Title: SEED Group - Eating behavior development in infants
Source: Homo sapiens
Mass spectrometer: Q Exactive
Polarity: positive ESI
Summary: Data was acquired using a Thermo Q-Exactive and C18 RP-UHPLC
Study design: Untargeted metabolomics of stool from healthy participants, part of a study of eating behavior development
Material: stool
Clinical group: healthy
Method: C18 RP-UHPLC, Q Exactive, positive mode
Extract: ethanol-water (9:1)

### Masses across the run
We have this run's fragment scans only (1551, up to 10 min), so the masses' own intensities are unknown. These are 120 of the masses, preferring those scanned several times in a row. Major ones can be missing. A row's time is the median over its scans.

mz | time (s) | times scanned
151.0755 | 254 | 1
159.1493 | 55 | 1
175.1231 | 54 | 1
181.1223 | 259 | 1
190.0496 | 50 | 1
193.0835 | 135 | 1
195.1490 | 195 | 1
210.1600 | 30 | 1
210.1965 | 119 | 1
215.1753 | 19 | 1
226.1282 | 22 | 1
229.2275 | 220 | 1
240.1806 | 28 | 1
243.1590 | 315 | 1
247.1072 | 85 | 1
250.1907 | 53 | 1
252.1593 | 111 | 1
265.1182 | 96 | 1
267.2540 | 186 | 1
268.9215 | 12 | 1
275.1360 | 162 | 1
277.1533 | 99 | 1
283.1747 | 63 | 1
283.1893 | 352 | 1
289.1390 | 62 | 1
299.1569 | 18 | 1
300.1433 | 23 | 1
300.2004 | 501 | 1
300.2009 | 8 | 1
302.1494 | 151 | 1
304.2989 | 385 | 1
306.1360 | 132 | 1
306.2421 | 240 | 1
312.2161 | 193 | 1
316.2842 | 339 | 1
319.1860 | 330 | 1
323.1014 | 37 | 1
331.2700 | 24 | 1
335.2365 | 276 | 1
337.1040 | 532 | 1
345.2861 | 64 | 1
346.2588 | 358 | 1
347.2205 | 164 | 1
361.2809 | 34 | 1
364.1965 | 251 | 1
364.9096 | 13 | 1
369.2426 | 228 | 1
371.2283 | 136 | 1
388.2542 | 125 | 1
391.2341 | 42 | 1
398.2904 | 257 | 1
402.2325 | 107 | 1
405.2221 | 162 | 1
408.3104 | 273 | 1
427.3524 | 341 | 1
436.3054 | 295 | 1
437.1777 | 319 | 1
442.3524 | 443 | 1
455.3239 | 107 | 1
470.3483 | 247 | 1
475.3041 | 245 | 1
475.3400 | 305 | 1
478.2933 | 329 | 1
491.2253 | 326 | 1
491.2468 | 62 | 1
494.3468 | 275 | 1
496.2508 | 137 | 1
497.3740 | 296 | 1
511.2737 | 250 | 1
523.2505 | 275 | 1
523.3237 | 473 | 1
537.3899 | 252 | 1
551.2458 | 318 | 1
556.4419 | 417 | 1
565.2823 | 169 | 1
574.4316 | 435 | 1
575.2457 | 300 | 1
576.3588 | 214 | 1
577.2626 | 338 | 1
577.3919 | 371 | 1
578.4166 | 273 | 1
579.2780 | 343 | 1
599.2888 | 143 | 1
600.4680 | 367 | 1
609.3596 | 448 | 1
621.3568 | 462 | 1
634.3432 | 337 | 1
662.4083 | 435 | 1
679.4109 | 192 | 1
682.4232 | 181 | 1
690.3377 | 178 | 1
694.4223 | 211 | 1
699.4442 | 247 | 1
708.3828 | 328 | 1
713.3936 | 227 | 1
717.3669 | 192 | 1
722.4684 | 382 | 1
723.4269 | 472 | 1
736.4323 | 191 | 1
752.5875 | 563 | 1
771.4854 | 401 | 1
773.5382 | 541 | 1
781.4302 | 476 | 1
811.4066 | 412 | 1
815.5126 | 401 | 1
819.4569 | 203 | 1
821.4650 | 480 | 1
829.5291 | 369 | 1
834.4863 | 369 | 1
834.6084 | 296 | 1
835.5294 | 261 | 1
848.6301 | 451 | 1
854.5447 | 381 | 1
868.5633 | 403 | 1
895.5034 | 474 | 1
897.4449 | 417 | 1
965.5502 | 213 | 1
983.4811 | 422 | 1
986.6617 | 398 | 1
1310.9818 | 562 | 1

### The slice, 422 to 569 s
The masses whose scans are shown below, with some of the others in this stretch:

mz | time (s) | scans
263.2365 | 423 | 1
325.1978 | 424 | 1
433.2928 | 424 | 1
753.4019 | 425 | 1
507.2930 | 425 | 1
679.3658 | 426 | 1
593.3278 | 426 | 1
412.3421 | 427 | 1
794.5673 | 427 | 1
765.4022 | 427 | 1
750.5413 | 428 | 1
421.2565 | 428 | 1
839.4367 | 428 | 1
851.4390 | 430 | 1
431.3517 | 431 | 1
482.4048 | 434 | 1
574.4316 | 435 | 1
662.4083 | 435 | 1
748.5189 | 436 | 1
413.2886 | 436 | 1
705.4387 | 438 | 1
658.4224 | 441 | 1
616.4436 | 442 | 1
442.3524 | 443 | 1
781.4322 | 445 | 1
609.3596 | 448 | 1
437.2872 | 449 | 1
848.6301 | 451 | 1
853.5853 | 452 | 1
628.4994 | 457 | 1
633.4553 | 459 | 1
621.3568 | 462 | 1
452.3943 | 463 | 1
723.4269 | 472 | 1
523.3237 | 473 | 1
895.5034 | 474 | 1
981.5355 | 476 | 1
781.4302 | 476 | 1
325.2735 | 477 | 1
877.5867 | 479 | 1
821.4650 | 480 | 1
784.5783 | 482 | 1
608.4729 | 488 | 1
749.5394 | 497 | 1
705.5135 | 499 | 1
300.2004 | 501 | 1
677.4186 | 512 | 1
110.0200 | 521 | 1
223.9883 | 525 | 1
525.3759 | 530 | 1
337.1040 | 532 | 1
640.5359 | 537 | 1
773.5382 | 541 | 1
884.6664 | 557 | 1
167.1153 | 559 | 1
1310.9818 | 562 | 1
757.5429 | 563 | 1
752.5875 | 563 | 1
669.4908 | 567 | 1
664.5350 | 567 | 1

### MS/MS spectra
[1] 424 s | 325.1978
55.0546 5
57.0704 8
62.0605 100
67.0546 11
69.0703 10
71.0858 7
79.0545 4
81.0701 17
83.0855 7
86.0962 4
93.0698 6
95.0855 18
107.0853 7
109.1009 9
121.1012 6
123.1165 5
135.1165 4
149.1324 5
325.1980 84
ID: Tentative composition C16H30NaO5+. Another ion of the same compound would help confirm this.

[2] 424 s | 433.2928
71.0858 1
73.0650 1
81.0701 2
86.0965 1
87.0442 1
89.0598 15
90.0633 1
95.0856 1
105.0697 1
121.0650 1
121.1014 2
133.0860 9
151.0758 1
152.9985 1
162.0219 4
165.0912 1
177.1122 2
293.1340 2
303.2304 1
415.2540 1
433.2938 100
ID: By mass alone: 151.0758 C9H11O2+, 121.1014 C9H13+, 95.0856 C7H11+, 89.0598 C4H9O2+, 87.0442 C4H7O2+, 86.0965 C5H12N+, 81.0701 C6H9+.

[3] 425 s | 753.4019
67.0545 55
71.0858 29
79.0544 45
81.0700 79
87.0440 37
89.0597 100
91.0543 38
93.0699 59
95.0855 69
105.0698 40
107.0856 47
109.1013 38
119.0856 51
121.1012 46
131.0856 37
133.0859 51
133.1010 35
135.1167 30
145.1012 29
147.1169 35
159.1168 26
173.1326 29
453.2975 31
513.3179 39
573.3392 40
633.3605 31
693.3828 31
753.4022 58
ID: Precursor loses C2H4O2 to 693.3828, C6H12O6 to 573.3392. By mass alone: 173.1326 C13H17+, 159.1168 C12H15+, 147.1169 C11H15+, 145.1012 C11H13+, 135.1167 C10H15+, 131.0856 C10H11+, 121.1012 C9H13+, 119.0856 C9H11+, 109.1013 C8H13+, 107.0856 C8H11+, 105.0698 C8H9+, 95.0855 C7H11+, 93.0699 C7H9+, 91.0543 C7H7+, 89.0597 C4H9O2+, 87.0440 C4H7O2+, 81.0700 C6H9+, 79.0544 C6H7+, 71.0858 C5H11+, 67.0545 C5H7+. Candidate ion formulas, none certain: C37H62NaO14+, score 0.23.

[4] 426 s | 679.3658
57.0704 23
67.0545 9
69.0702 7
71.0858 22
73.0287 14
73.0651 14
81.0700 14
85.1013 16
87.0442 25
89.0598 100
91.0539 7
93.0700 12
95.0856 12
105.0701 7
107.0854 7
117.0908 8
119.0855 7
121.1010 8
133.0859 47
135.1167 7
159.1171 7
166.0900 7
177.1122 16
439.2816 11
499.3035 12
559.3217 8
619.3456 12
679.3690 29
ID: Precursor loses C2H4O2 to 619.3456, C6H12O6 to 499.3035. By mass alone: 159.1171 C12H15+, 135.1167 C10H15+, 121.1010 C9H13+, 119.0855 C9H11+, 107.0854 C8H11+, 105.0701 C8H9+, 95.0856 C7H11+, 93.0700 C7H9+, 91.0539 C7H7+, 89.0598 C4H9O2+, 87.0442 C4H7O2+, 85.1013 C6H13+, 81.0700 C6H9+, 73.0651 C4H9O+, 73.0287 C3H5O2+, 71.0858 C5H11+, 69.0702 C5H9+, 67.0545 C5H7+, 57.0704 C4H9+. Candidate ion formulas, none certain: C31H55N2O14+, score 0.20.

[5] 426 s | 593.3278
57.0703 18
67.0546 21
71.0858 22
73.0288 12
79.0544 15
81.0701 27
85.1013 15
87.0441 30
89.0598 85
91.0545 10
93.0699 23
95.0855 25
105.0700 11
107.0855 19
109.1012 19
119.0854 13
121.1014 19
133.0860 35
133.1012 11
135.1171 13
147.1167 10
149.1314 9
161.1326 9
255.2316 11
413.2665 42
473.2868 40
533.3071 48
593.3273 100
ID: Precursor loses C2H4O2 to 533.3071, C6H12O6 to 413.2665. By mass alone: 161.1326 C12H17+, 147.1167 C11H15+, 135.1171 C10H15+, 121.1014 C9H13+, 119.0854 C9H11+, 109.1012 C8H13+, 107.0855 C8H11+, 105.0700 C8H9+, 95.0855 C7H11+, 93.0699 C7H9+, 91.0545 C7H7+, 89.0598 C4H9O2+, 87.0441 C4H7O2+, 85.1013 C6H13+, 81.0701 C6H9+, 79.0544 C6H7+, 73.0288 C3H5O2+, 71.0858 C5H11+, 67.0546 C5H7+, 57.0703 C4H9+. Candidate ion formulas, none certain: C27H49N2O12+, score 0.26.

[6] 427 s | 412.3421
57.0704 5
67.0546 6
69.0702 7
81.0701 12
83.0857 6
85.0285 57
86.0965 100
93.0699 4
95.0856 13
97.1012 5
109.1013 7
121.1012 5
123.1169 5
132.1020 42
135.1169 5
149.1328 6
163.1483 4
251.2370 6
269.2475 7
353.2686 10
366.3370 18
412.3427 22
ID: Level 3: CAR 17:1 | C24H45NO4 | [M+H]+. The chain is known only by its carbons and double bonds.
Assigned peaks:
  412.3427 = precursor
  366.3370 = C23H44NO2+
  353.2686 = C21H37O4+
  269.2475 = C17H33O2+
  251.2370 = C17H31O+
  163.1483 = C12H19+
  149.1328 = C11H17+
  135.1169 = C10H15+
  132.1020 = C6H14NO2+
  123.1169 = C9H15+
  121.1012 = C9H13+
  109.1013 = C8H13+
  97.1012 = C7H13+
  95.0856 = C7H11+
  93.0699 = C7H9+
  86.0965 = C5H12N+
  85.0285 = C4H5O2+
  83.0857 = C6H11+
  81.0701 = C6H9+
  69.0702 = C5H9+
  67.0546 = C5H7+
  57.0704 = C4H9+

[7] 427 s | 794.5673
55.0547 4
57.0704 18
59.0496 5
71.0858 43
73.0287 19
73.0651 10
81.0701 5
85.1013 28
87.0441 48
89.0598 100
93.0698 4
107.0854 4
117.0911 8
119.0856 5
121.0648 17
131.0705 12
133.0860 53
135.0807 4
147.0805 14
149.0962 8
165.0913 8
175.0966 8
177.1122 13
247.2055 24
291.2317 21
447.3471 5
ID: Tentative composition C41H80NO13+. (p = 0.55).
Assigned peaks:
  291.2317 = C19H31O2+
  247.2055 = C17H27O+
  177.1122 = C8H17O4+
  175.0966 = C8H15O4+
  165.0913 = C10H13O2+
  149.0962 = C10H13O+
  147.0805 = C10H11O+
  135.0807 = C9H11O+
  131.0705 = C6H11O3+
  121.0648 = C8H9O+
  119.0856 = C9H11+
  117.0911 = C6H13O2+
  107.0854 = C8H11+
  93.0698 = C7H9+
  89.0598 = C4H9O2+
  87.0441 = C4H7O2+
  85.1013 = C6H13+
  81.0701 = C6H9+
  73.0651 = C4H9O+
  73.0287 = C3H5O2+
  71.0858 = C5H11+
  59.0496 = C3H7O+
  57.0704 = C4H9+
  55.0547 = C4H7+

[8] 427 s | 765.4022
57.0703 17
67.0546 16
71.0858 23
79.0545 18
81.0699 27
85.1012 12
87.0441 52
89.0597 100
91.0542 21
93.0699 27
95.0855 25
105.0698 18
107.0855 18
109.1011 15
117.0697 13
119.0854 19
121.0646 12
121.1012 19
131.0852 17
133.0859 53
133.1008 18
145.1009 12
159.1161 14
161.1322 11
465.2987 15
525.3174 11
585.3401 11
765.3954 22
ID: Precursor loses C6H12O6 to 585.3401. By mass alone: 161.1322 C12H17+, 159.1161 C12H15+, 145.1009 C11H13+, 131.0852 C10H11+, 121.1012 C9H13+, 119.0854 C9H11+, 117.0697 C9H9+, 109.1011 C8H13+, 107.0855 C8H11+, 105.0698 C8H9+, 95.0855 C7H11+, 93.0699 C7H9+, 91.0542 C7H7+, 89.0597 C4H9O2+, 87.0441 C4H7O2+, 85.1012 C6H13+, 81.0699 C6H9+, 79.0545 C6H7+, 71.0858 C5H11+, 67.0546 C5H7+, 57.0703 C4H9+.

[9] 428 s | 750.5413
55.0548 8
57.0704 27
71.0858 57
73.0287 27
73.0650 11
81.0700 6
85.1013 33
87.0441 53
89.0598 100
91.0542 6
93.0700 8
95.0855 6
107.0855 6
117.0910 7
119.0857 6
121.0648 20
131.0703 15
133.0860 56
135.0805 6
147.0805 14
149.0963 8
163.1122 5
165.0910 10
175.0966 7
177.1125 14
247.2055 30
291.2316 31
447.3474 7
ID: By mass alone: 163.1122 C11H15O+, 149.0963 C10H13O+, 135.0805 C9H11O+, 131.0703 C6H11O3+, 121.0648 C8H9O+, 119.0857 C9H11+, 117.0910 C6H13O2+, 107.0855 C8H11+, 95.0855 C7H11+, 93.0700 C7H9+, 91.0542 C7H7+, 89.0598 C4H9O2+, 87.0441 C4H7O2+, 85.1013 C6H13+, 81.0700 C6H9+, 73.0650 C4H9O+, 73.0287 C3H5O2+, 71.0858 C5H11+, 57.0704 C4H9+, 55.0548 C4H7+.

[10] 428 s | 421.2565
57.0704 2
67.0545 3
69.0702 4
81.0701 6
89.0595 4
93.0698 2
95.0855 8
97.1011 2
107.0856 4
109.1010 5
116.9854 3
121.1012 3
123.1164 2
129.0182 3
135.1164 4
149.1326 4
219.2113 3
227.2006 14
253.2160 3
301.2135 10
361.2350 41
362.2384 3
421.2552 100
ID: C22H38NaO6+; most likely C22H38O6 as [M+Na]+. No structure assigned. (p = 0.97).
Assigned peaks:
  421.2552 = precursor
  361.2350 = C20H34NaO4+
  301.2135 = C18H30NaO2+
  253.2160 = C16H29O2+
  227.2006 = C14H27O2+
  219.2113 = C16H27+
  149.1326 = C11H17+
  135.1164 = C10H15+
  129.0182 = C5H5O4+
  123.1164 = C9H15+
  121.1012 = C9H13+
  109.1010 = C8H13+
  107.0856 = C8H11+
  97.1011 = C7H13+
  95.0855 = C7H11+
  93.0698 = C7H9+
  81.0701 = C6H9+
  69.0702 = C5H9+
  67.0545 = C5H7+
  57.0704 = C4H9+

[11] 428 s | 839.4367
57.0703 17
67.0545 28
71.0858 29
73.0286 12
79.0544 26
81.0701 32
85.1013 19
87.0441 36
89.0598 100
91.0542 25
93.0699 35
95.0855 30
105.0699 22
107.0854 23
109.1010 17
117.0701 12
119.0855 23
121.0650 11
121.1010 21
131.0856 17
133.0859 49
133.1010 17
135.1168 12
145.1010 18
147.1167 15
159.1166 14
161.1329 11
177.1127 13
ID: By mass alone: 161.1329 C12H17+, 159.1166 C12H15+, 147.1167 C11H15+, 145.1010 C11H13+, 135.1168 C10H15+, 131.0856 C10H11+, 121.1010 C9H13+, 121.0650 C8H9O+, 119.0855 C9H11+, 117.0701 C9H9+, 109.1010 C8H13+, 107.0854 C8H11+, 105.0699 C8H9+, 95.0855 C7H11+, 93.0699 C7H9+, 91.0542 C7H7+, 89.0598 C4H9O2+, 87.0441 C4H7O2+, 85.1013 C6H13+, 81.0701 C6H9+, 79.0544 C6H7+, 73.0286 C3H5O2+, 71.0858 C5H11+, 67.0545 C5H7+, 57.0703 C4H9+.

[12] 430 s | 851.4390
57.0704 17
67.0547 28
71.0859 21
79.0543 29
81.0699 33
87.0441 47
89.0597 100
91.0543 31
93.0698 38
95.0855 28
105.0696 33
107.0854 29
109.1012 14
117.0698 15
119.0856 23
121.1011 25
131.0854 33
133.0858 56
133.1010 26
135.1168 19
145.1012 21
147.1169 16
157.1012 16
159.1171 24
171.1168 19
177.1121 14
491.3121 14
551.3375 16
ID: By mass alone: 171.1168 C13H15+, 159.1171 C12H15+, 157.1012 C12H13+, 147.1169 C11H15+, 145.1012 C11H13+, 135.1168 C10H15+, 131.0854 C10H11+, 121.1011 C9H13+, 119.0856 C9H11+, 117.0698 C9H9+, 109.1012 C8H13+, 107.0854 C8H11+, 105.0696 C8H9+, 95.0855 C7H11+, 93.0698 C7H9+, 91.0543 C7H7+, 89.0597 C4H9O2+, 87.0441 C4H7O2+, 81.0699 C6H9+, 79.0543 C6H7+, 71.0859 C5H11+, 67.0547 C5H7+, 57.0704 C4H9+. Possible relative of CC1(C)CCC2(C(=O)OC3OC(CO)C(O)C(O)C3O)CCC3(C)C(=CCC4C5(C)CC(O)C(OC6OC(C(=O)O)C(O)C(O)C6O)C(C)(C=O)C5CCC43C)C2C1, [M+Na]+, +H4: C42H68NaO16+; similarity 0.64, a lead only.

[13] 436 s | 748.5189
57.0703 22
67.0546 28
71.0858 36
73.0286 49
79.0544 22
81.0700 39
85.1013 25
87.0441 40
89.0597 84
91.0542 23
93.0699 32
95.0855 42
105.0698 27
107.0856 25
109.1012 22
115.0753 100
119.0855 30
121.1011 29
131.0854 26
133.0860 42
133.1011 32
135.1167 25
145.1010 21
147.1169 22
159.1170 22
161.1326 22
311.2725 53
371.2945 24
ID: By mass alone: 161.1326 C12H17+, 159.1170 C12H15+, 147.1169 C11H15+, 145.1010 C11H13+, 135.1167 C10H15+, 131.0854 C10H11+, 121.1011 C9H13+, 119.0855 C9H11+, 115.0753 C6H11O2+, 109.1012 C8H13+, 107.0856 C8H11+, 105.0698 C8H9+, 95.0855 C7H11+, 93.0699 C7H9+, 91.0542 C7H7+, 89.0597 C4H9O2+, 87.0441 C4H7O2+, 85.1013 C6H13+, 81.0700 C6H9+, 79.0544 C6H7+, 73.0286 C3H5O2+, 71.0858 C5H11+, 67.0546 C5H7+, 57.0703 C4H9+. Candidate ion formulas, none certain: C39H74NO12+, score 0.48.

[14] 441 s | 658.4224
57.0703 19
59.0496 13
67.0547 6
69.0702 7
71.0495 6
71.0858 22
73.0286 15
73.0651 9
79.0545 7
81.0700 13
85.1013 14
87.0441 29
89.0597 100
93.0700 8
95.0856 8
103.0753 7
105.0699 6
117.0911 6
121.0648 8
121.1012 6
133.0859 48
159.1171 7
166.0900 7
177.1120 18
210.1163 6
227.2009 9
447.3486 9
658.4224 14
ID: By mass alone: 159.1171 C12H15+, 121.1012 C9H13+, 121.0648 C8H9O+, 117.0911 C6H13O2+, 105.0699 C8H9+, 103.0753 C5H11O2+, 95.0856 C7H11+, 93.0700 C7H9+, 89.0597 C4H9O2+, 87.0441 C4H7O2+, 85.1013 C6H13+, 81.0700 C6H9+, 79.0545 C6H7+, 73.0651 C4H9O+, 73.0286 C3H5O2+, 71.0858 C5H11+, 71.0495 C4H7O+, 69.0702 C5H9+, 67.0547 C5H7+, 59.0496 C3H7O+, 57.0703 C4H9+.

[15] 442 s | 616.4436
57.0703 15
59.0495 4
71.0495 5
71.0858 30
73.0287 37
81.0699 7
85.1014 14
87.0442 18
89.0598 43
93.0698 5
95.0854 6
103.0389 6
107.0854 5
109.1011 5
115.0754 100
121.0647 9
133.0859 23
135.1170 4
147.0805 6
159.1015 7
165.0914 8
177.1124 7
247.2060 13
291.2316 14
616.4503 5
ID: Precursor ion composition C33H62NO9+; no structure assigned.
Assigned peaks:
  291.2316 = C19H31O2+
  247.2060 = C17H27O+
  165.0914 = C10H13O2+
  159.1015 = C8H15O3+
  147.0805 = C10H11O+
  135.1170 = C10H15+
  121.0647 = C8H9O+
  115.0754 = C6H11O2+
  109.1011 = C8H13+
  107.0854 = C8H11+
  103.0389 = C4H7O3+
  95.0854 = C7H11+
  93.0698 = C7H9+
  87.0442 = C4H7O2+
  85.1014 = C6H13+
  81.0699 = C6H9+
  73.0287 = C3H5O2+
  71.0858 = C5H11+
  71.0495 = C4H7O+
  59.0495 = C3H7O+
  57.0703 = C4H9+

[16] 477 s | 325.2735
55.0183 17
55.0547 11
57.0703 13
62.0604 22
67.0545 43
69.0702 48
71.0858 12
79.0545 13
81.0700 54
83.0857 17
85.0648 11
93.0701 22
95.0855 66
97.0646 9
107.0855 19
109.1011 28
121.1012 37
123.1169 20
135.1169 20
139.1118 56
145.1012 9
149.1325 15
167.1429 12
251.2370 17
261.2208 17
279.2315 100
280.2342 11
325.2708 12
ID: Ion formula C20H37O3+; adduct and structure open. (p = 0.99).
Assigned peaks:
  325.2708 = precursor
  279.2315 = C18H31O2+
  261.2208 = C18H29O+
  251.2370 = C17H31O+
  167.1429 = C11H19O+
  149.1325 = C11H17+
  145.1012 = C11H13+
  139.1118 = C9H15O+
  135.1169 = C10H15+
  123.1169 = C9H15+
  121.1012 = C9H13+
  109.1011 = C8H13+
  107.0855 = C8H11+
  97.0646 = C6H9O+
  95.0855 = C7H11+
  93.0701 = C7H9+
  85.0648 = C5H9O+
  83.0857 = C6H11+
  81.0700 = C6H9+
  79.0545 = C6H7+
  71.0858 = C5H11+
  69.0702 = C5H9+
  67.0545 = C5H7+
  57.0703 = C4H9+
  55.0547 = C4H7+
  55.0183 = C3H3O+

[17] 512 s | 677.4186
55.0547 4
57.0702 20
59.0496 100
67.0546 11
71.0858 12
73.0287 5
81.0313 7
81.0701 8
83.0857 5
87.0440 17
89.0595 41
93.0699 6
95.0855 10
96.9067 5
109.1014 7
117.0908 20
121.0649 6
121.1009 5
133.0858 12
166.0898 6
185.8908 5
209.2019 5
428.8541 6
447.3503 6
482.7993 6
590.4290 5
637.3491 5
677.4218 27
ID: By mass alone: 121.0649 C8H9O+, 109.1014 C8H13+, 95.0855 C7H11+, 93.0699 C7H9+, 89.0595 C4H9O2+, 87.0440 C4H7O2+, 83.0857 C6H11+, 81.0701 C6H9+, 73.0287 C3H5O2+, 71.0858 C5H11+, 67.0546 C5H7+, 59.0496 C3H7O+, 57.0702 C4H9+.

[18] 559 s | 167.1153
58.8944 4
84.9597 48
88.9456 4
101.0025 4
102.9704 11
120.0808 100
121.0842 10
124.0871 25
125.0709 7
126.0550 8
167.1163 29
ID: By mass alone: 124.0871 C6H10N3+.

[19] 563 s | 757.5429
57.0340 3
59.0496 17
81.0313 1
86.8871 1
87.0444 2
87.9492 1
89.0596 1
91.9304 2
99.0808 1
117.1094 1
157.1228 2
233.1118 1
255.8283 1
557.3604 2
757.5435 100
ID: C40H78NaO11+; most likely C40H78O11 as [M+Na]+. No structure assigned. (p = 0.91). Likely class: Glycerolipids. Another ion of the same compound would help confirm this.
Assigned peaks:
  757.5435 = precursor
  157.1228 = C9H17O2+
  99.0808 = C6H11O+
  87.0444 = C4H7O2+
  81.0313 = C3H6NaO+
  59.0496 = C3H7O+
  57.0340 = C3H5O+

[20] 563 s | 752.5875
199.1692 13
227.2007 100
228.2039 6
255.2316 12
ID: Appears at about the same time as scan 19, and together they fit one molecule, C40H78O11, as [M+Na]+ there and [M+NH4]+ here. Tentatively CCCCCCCCCCCC(=O)OCCOCCOCCOCCOCCOCCOCCOCCOC(=O)CCCCCCCCCCC or a related isomer (C40H78O11, [M+NH4]+). (p = 0.52). Likely class: Glycerolipids.
Assigned peaks:
  255.2316 = C16H31O2+
  227.2007 = C14H27O2+
  199.1692 = C12H23O2+

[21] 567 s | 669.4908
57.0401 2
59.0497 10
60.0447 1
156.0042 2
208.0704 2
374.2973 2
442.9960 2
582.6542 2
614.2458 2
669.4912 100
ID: Tentatively CCCCCCCCCCCCCCCC(=O)OCCOCCOCCOCCOCCOCCOC(=O)CCCCCCC or a related isomer (C36H70O9, [M+Na]+). Another ion of the same compound would help confirm this. (p = 0.51).
Assigned peaks:
  669.4912 = precursor
  59.0497 = C3H7O+

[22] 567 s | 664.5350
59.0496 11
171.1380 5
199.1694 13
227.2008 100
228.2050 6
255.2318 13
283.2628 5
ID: Appears at about the same time as scan 21, and the two masses fit one molecule, C36H70O9, as [M+Na]+ there and [M+NH4]+ here. That would make the ion C36H74NO9+.
Assigned peaks:
  283.2628 = C18H35O2+
  255.2318 = C16H31O2+
  227.2008 = C14H27O2+
  199.1694 = C12H23O2+
  171.1380 = C10H19O2+
  59.0496 = C3H7O+

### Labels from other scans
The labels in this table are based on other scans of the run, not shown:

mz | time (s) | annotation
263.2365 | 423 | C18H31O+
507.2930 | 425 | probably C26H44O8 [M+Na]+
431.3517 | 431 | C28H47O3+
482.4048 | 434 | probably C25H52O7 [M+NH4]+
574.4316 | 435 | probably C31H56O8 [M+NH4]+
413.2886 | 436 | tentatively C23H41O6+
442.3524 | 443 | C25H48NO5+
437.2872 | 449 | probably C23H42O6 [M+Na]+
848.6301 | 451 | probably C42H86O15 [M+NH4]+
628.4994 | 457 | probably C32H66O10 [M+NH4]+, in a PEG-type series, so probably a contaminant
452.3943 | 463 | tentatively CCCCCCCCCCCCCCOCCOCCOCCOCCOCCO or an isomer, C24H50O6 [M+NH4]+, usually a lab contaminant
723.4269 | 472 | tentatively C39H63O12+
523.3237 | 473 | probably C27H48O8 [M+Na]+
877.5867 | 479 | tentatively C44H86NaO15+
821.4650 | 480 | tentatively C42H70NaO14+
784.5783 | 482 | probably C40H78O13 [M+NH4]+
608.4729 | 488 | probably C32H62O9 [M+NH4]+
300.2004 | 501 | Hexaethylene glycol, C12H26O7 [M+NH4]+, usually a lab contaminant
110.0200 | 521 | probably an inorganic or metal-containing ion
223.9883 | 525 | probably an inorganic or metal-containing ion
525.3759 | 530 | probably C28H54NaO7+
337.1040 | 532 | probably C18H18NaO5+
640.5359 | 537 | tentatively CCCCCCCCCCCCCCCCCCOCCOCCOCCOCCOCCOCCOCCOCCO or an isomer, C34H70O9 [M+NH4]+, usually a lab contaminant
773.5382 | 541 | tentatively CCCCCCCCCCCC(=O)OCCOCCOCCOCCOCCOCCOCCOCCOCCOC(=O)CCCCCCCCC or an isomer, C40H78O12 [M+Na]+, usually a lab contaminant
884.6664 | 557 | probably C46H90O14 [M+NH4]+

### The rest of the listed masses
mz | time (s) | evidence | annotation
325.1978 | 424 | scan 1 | tentatively C16H30NaO5+
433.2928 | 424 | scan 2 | unknown
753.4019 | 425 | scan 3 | unknown
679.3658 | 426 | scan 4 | unknown
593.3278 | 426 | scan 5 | unknown
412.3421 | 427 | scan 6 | CAR 17:1, C24H45NO4 [M+H]+
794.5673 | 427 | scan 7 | tentatively C41H80NO13+
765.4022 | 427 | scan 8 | unknown
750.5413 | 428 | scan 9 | unknown
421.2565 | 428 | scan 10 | probably C22H38O6 [M+Na]+
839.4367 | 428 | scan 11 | unknown
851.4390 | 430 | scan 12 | unknown
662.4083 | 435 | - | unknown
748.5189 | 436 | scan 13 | unknown
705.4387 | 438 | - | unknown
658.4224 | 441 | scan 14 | unknown
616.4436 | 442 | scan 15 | C33H62NO9+
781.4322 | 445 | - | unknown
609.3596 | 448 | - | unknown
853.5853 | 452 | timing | probably [M+Na]+ of the molecule that gives 848.6301 (C42H86O15)
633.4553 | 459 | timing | probably [M+Na]+ of the molecule that gives 628.4994 (C32H66O10), in a PEG-type series, so probably a contaminant
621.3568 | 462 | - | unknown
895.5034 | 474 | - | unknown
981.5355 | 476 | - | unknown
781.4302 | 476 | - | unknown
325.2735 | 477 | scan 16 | C20H37O3+
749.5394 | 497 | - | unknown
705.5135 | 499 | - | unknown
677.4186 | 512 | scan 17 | unknown
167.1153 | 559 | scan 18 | unknown
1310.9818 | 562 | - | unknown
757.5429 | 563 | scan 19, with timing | probably [M+Na]+ of the molecule that gives 752.5875 (C40H78O11), usually a lab contaminant
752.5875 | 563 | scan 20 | tentatively CCCCCCCCCCCC(=O)OCCOCCOCCOCCOCCOCCOCCOCCOC(=O)CCCCCCCCCCC or an isomer, C40H78O11 [M+NH4]+, usually a lab contaminant
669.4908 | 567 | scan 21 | tentatively CCCCCCCCCCCCCCCC(=O)OCCOCCOCCOCCOCCOCCOC(=O)CCCCCCC or an isomer, C36H70O9 [M+Na]+, usually a lab contaminant
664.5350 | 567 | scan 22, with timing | probably [M+NH4]+ of the molecule that gives 669.4908 (C36H70O9), usually a lab contaminant

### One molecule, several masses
- At 451 s, 2 masses probably come from one molecule, C42H86O15: 848.6301 [M+NH4]+ and 853.5853 [M+Na]+.
- At 457 s, 2 masses probably come from one molecule, C32H66O10, in a PEG-type series, so probably a contaminant: 628.4994 [M+NH4]+ and 633.4553 [M+Na]+.
- At 563 s, 2 masses probably come from one molecule, tentatively CCCCCCCCCCCC(=O)OCCOCCOCCOCCOCCOCCOCCOCCOC(=O)CCCCCCCCCCC or an isomer (C40H78O11), usually a lab contaminant: 752.5875 [M+NH4]+ and 757.5429 [M+Na]+.
- At 567 s, 2 masses probably come from one molecule, tentatively CCCCCCCCCCCCCCCC(=O)OCCOCCOCCOCCOCCOCCOC(=O)CCCCCCC or an isomer (C36H70O9), usually a lab contaminant: 669.4908 [M+Na]+ and 664.5350 [M+NH4]+.